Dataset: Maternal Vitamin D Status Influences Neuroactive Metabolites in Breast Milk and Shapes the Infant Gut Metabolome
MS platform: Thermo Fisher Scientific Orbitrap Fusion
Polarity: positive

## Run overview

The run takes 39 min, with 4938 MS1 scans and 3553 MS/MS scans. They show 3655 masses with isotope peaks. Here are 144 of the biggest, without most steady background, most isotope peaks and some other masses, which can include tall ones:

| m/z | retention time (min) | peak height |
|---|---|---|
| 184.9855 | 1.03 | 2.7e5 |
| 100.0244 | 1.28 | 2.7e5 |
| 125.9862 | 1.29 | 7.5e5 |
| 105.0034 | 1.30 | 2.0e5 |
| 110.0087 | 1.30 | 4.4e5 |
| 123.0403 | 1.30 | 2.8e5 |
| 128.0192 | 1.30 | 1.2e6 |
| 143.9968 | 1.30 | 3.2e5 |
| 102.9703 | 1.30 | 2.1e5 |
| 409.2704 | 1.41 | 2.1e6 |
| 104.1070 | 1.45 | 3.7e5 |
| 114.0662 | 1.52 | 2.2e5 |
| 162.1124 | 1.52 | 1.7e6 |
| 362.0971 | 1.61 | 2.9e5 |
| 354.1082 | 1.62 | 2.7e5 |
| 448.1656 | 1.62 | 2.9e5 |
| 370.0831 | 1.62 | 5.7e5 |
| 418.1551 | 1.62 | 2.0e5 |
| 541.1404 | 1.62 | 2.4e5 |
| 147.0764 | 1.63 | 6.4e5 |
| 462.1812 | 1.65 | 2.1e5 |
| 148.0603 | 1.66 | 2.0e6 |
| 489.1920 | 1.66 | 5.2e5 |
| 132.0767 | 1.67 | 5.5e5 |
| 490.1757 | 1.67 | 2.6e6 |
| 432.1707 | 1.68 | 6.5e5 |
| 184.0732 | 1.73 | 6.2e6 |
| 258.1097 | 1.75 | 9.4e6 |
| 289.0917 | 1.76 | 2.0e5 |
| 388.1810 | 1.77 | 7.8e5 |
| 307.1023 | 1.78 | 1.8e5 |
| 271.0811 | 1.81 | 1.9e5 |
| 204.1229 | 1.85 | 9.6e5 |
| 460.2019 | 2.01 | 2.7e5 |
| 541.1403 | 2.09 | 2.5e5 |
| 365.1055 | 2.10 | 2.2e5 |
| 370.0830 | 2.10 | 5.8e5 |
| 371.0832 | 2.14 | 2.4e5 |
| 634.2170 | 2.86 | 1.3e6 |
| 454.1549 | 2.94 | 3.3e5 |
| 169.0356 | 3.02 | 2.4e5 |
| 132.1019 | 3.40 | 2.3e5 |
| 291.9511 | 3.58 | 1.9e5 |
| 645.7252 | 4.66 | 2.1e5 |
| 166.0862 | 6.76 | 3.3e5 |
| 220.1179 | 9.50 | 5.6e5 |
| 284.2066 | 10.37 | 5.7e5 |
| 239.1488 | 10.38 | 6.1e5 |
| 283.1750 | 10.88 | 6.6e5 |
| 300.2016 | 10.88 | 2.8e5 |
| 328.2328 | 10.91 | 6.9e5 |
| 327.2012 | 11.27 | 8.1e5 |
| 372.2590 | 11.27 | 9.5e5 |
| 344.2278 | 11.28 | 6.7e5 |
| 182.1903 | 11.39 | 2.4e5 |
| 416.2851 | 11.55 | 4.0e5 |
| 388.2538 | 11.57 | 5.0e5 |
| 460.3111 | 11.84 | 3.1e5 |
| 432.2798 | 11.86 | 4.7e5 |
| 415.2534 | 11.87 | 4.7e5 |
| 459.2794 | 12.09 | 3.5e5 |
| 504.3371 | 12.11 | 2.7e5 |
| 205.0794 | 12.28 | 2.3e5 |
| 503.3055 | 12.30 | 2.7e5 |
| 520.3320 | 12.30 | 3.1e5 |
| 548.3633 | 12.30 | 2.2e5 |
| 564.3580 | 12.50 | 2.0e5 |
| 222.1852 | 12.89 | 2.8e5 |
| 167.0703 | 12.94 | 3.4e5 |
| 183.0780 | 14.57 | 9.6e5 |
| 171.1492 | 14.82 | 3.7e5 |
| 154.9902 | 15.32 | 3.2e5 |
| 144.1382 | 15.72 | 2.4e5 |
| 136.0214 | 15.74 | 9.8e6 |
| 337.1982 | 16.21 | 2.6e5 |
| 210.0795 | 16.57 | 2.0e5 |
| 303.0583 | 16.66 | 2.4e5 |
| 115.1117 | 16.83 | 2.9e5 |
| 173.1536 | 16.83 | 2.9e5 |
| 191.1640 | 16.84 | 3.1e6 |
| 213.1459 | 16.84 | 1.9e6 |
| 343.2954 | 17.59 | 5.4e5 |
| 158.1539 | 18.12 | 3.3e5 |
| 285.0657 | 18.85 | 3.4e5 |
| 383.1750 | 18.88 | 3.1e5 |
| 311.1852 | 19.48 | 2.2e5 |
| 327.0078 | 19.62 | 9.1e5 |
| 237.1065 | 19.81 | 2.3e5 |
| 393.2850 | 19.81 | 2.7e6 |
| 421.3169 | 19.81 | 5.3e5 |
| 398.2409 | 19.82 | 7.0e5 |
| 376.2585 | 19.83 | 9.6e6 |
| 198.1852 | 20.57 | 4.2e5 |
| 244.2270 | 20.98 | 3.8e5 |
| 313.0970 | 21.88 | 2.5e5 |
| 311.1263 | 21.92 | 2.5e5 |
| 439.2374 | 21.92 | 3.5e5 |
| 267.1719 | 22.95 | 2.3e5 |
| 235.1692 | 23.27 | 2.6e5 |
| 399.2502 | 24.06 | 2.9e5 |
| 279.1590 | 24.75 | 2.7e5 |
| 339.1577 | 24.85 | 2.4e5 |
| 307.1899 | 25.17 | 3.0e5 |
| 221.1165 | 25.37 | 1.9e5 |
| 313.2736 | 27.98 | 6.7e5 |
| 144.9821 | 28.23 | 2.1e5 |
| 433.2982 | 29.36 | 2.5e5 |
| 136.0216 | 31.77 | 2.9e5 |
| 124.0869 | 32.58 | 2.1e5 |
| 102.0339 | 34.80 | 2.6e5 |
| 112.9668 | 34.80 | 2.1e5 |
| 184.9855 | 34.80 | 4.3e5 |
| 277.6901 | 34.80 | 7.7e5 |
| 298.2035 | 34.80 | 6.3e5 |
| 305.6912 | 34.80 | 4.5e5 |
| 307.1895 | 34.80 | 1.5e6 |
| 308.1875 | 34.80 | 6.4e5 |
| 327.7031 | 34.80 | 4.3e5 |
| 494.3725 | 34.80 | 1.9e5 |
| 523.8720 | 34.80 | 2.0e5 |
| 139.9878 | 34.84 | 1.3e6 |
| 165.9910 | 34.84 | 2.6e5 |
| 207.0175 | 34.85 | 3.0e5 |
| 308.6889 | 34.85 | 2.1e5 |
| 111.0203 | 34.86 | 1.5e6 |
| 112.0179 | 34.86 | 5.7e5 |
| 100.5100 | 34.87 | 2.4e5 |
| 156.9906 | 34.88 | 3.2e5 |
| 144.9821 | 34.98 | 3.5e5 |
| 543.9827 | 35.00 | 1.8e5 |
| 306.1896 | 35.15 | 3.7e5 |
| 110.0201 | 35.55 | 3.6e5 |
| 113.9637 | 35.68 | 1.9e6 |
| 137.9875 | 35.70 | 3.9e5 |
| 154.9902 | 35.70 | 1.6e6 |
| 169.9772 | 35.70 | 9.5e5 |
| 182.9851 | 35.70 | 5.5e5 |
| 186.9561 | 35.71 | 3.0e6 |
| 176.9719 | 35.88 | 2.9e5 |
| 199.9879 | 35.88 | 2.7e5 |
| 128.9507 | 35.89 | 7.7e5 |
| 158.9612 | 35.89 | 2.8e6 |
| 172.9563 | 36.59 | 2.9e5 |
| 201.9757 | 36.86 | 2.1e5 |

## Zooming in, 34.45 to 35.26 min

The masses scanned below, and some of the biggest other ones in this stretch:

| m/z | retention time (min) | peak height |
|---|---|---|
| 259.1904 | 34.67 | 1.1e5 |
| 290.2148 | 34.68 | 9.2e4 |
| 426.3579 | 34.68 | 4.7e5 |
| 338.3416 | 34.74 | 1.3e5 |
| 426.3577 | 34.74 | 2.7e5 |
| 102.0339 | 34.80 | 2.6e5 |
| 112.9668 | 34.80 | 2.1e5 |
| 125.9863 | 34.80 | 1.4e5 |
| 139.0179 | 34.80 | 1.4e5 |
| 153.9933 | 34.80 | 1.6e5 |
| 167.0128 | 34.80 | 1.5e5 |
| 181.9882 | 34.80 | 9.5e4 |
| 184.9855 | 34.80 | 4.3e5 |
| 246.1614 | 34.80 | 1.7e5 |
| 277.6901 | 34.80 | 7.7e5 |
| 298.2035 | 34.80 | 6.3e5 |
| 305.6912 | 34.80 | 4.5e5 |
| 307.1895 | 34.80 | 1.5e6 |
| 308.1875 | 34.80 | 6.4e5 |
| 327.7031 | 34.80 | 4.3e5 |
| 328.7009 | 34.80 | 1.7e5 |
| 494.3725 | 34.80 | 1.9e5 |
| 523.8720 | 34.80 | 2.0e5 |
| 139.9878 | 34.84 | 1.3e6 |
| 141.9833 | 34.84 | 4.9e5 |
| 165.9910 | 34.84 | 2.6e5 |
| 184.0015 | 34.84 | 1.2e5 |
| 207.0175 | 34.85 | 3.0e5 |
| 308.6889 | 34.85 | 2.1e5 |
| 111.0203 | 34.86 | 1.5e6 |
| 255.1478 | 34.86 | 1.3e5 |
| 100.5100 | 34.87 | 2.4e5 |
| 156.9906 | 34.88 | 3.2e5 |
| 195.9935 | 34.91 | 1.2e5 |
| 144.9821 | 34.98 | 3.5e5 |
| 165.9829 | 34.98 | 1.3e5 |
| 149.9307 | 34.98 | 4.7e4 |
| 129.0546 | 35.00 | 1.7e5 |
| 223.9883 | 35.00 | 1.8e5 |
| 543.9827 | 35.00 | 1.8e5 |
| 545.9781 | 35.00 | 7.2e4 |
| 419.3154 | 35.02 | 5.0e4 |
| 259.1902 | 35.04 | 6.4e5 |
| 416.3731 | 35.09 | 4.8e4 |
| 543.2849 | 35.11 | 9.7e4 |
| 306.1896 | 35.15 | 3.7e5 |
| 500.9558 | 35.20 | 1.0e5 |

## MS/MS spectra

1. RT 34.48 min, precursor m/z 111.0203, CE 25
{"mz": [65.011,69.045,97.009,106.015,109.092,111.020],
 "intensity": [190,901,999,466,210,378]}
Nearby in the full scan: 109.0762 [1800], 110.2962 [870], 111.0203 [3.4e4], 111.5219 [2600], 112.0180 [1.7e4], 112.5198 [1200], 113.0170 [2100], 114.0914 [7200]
Tentative composition C2H8O3P+. This scan alone may not settle the call. Some main peaks are unassigned, so the spectrum may be mixed.

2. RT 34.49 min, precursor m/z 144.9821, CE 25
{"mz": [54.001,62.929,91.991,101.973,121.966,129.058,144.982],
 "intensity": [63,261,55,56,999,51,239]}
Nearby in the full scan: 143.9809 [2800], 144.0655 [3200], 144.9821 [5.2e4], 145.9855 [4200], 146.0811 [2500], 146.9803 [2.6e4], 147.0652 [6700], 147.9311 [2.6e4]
Reads as inorganic or metal-containing ion.

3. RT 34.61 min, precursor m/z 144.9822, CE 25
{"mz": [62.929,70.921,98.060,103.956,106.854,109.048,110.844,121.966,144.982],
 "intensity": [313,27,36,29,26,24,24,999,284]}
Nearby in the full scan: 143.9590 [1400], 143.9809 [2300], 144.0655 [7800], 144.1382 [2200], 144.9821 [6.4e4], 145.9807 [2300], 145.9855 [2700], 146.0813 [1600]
Reads as inorganic or metal-containing ion.

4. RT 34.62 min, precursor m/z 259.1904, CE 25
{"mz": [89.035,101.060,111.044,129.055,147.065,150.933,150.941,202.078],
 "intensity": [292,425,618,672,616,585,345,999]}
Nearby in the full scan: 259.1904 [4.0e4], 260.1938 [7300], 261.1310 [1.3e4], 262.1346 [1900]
Ion C14H27O4+, likely [M+H]+ of C14H26O4; structure open. Class: Fatty Acyls.

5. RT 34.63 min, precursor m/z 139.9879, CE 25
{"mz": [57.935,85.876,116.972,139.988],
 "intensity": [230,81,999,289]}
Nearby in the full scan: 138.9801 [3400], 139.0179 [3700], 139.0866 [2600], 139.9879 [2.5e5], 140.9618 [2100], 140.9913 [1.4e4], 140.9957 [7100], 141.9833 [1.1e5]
Reads as inorganic or metal-containing ion. This scan alone may not settle the call.

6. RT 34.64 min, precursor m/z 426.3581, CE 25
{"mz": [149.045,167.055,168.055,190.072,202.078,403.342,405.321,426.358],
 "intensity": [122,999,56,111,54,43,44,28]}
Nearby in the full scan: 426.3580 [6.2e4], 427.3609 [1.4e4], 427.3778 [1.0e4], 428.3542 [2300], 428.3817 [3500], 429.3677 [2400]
Reads as siloxane background ion.

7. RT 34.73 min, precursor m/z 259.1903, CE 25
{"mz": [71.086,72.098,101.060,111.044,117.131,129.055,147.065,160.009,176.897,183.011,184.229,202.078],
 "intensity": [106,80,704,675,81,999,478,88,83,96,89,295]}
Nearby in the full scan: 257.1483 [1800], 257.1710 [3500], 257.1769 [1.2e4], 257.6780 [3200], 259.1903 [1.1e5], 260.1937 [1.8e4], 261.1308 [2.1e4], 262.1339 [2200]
Likely Mono(2-ethylhexyl) adipate, CCCCC(CC)COC(=O)CCCCC(=O)O or a close isomer (C14H26O4, [M+H]+).
Ranked candidates for C14H26O4 [M+H]+: Mono(2-ethylhexyl) adipate, CCCCC(CC)COC(=O)CCCCC(=O)O: 0.20; Diisobutyl adipate, CC(C)COC(=O)CCCCC(=O)OCC(C)C: 0.04; other: 0.76

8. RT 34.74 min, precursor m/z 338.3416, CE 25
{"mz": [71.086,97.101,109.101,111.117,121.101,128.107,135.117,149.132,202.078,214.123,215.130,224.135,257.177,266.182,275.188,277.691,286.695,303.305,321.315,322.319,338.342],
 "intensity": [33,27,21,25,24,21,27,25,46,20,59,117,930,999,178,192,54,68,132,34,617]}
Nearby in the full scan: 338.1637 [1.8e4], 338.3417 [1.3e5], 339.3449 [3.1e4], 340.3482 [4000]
Ion formula C22H44NO+; adduct and structure open. This scan alone may not settle the call. Some main peaks are unassigned, so the spectrum may be mixed.

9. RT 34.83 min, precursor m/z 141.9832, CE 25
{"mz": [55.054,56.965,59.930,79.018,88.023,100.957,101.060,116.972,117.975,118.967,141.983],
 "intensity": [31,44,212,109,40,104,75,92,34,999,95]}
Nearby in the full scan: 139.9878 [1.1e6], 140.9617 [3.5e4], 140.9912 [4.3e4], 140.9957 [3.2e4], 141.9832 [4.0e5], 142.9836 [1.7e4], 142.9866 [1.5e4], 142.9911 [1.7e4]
Low-mass fragments fit 79.018 C5H3O+.

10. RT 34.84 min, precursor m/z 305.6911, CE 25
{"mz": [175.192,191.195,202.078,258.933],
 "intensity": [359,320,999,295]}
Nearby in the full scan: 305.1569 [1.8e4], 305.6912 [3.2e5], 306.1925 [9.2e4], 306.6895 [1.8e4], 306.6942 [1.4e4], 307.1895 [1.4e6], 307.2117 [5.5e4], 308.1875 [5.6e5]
Reads as multiply charged ion. Another ion of the same compound would help confirm this.

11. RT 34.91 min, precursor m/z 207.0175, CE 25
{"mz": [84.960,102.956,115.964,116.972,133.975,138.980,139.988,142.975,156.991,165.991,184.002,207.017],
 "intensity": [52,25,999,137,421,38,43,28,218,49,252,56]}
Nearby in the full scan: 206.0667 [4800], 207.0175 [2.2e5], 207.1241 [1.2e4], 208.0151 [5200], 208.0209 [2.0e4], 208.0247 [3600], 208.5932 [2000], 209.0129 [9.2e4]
Reads as inorganic or metal-containing ion. This scan alone may not settle the call.

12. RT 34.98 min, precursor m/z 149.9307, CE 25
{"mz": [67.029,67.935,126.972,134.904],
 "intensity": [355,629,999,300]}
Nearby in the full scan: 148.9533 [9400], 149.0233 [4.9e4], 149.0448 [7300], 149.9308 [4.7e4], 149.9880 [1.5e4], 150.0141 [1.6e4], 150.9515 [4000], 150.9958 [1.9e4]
Reads as inorganic or metal-containing ion.

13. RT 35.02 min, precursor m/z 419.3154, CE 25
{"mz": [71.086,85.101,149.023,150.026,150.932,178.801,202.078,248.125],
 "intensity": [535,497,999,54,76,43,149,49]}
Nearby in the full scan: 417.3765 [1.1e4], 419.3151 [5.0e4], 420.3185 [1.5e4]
Likely Diisononyl phthalate, CC(C)CCCCCCOC(=O)c1ccccc1C(=O)OCCCCCCC(C)C or a close isomer (C26H42O4, [M+H]+).
Ranked candidates for C26H42O4 [M+H]+: Diisononyl phthalate, CC(C)CCCCCCOC(=O)c1ccccc1C(=O)OCCCCCCC(C)C: 0.21; Bis(3,5,5-trimethylhexyl) phthalate, CC(CCOC(=O)c1ccccc1C(=O)OCCC(C)CC(C)(C)C)CC(C)(C)C: 0.09; bis(2,4-dimethylheptyl) benzene-1,2-dicarboxylate, CCCC(C)CC(C)COC(=O)c1ccccc1C(=O)OCC(C)CC(C)CCC: 0.05; Dinonyl phthalate, CCCCCCCCCOC(=O)c1ccccc1C(=O)OCCCCCCCCC: 0.04; other: 0.61

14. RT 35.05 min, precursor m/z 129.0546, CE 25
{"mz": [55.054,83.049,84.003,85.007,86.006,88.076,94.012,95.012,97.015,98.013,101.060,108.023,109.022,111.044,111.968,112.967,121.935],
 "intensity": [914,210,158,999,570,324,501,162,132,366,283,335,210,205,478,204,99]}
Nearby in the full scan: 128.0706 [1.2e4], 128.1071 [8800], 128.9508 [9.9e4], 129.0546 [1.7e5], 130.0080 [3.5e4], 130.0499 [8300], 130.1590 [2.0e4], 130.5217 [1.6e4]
Ion formula C6H9O3+; adduct and structure open. This scan alone may not settle the call. Some main peaks are unassigned, so the spectrum may be mixed.

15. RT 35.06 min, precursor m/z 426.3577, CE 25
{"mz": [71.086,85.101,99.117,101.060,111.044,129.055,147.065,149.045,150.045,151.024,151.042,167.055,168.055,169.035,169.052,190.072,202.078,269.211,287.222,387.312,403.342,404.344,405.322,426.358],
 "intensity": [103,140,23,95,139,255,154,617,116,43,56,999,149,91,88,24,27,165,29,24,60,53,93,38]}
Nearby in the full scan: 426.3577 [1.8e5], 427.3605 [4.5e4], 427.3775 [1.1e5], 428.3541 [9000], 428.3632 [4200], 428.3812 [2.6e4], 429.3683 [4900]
Reads as siloxane background ion.

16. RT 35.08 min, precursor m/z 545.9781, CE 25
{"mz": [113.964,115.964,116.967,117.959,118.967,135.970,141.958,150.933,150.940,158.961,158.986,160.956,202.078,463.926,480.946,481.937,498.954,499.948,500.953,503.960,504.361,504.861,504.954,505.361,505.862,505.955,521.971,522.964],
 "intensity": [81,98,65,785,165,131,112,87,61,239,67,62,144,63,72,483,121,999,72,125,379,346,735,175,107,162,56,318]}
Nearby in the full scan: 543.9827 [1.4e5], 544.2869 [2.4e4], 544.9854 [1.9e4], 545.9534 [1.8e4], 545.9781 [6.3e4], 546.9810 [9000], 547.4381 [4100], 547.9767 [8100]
Reads as inorganic or metal-containing ion.

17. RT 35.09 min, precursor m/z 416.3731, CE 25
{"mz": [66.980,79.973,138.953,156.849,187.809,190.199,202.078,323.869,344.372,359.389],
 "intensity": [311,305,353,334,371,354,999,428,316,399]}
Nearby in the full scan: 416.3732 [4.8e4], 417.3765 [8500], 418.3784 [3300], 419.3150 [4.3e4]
Tentative composition C24H50NO4+. Some main peaks are unassigned, so the spectrum may be mixed.

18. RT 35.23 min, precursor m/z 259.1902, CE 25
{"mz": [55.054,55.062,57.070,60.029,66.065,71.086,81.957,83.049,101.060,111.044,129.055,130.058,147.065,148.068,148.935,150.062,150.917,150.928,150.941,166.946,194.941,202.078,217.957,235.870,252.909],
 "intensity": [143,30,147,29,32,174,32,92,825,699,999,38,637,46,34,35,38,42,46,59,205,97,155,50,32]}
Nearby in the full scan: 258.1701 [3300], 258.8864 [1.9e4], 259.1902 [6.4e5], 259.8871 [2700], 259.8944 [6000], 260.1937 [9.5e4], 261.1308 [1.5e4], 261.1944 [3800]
Likely Mono(2-ethylhexyl) adipate, CCCCC(CC)COC(=O)CCCCC(=O)O or a close isomer (C14H26O4, [M+H]+).
Ranked candidates for C14H26O4 [M+H]+: Mono(2-ethylhexyl) adipate, CCCCC(CC)COC(=O)CCCCC(=O)O: 0.20; Diisobutyl adipate, CC(C)COC(=O)CCCCC(=O)OCC(C)C: 0.04; other: 0.76

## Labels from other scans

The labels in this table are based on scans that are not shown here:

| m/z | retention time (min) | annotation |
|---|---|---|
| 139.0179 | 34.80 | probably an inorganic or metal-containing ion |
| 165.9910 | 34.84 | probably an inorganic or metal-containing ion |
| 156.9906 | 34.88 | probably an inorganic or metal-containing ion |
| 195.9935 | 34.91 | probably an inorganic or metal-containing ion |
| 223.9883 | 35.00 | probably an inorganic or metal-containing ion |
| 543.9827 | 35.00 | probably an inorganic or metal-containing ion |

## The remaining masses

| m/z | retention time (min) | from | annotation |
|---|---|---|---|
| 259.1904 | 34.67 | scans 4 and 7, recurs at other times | likely Mono(2-ethylhexyl) adipate or an isomer, C14H26O4 [M+H]+, usually a lab contaminant (perhaps background, or a peak's tail) |
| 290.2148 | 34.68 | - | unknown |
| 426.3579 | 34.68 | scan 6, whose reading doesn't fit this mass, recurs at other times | unknown (perhaps background, or a peak's tail) |
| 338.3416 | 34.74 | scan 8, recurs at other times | probably C22H44NO+ (the spectrum may be mixed) (perhaps background, or a peak's tail) |
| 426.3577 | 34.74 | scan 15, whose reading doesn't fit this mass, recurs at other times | unknown (perhaps background, or a peak's tail) |
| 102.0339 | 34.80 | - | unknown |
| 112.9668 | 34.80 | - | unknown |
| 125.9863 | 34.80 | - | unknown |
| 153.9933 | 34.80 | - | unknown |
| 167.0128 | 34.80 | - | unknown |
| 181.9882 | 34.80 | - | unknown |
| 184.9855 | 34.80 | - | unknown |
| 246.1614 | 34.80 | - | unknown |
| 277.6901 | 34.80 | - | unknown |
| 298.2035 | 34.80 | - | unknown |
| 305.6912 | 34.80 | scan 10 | probably a multiply charged ion |
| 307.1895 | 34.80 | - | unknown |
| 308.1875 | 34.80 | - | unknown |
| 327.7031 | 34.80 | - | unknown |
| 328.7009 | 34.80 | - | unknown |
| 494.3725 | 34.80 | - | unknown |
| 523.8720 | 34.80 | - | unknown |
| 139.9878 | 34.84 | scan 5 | probably an inorganic or metal-containing ion |
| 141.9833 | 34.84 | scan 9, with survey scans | probably an isotope peak of 139.9878 |
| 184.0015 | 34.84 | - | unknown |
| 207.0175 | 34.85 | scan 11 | probably an inorganic or metal-containing ion |
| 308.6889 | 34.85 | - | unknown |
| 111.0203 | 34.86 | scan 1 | tentatively C2H8O3P+ (the spectrum may be mixed) |
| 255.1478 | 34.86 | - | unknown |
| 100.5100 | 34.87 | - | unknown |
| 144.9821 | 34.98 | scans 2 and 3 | probably an inorganic or metal-containing ion |
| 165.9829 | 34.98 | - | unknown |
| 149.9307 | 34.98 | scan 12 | probably an inorganic or metal-containing ion |
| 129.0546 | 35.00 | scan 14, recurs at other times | probably C6H9O3+ (the spectrum may be mixed) (perhaps background, or a peak's tail) |
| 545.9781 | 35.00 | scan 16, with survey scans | probably an isotope peak of 543.9827 |
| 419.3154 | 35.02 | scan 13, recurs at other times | likely Diisononyl phthalate or an isomer, C26H42O4 [M+H]+, usually a lab contaminant (perhaps background, or a peak's tail) |
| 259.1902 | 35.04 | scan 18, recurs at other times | likely Mono(2-ethylhexyl) adipate or an isomer, C14H26O4 [M+H]+, usually a lab contaminant (perhaps background, or a peak's tail) |
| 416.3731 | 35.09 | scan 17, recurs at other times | tentatively C24H50NO4+ (the spectrum may be mixed) (perhaps background, or a peak's tail) |
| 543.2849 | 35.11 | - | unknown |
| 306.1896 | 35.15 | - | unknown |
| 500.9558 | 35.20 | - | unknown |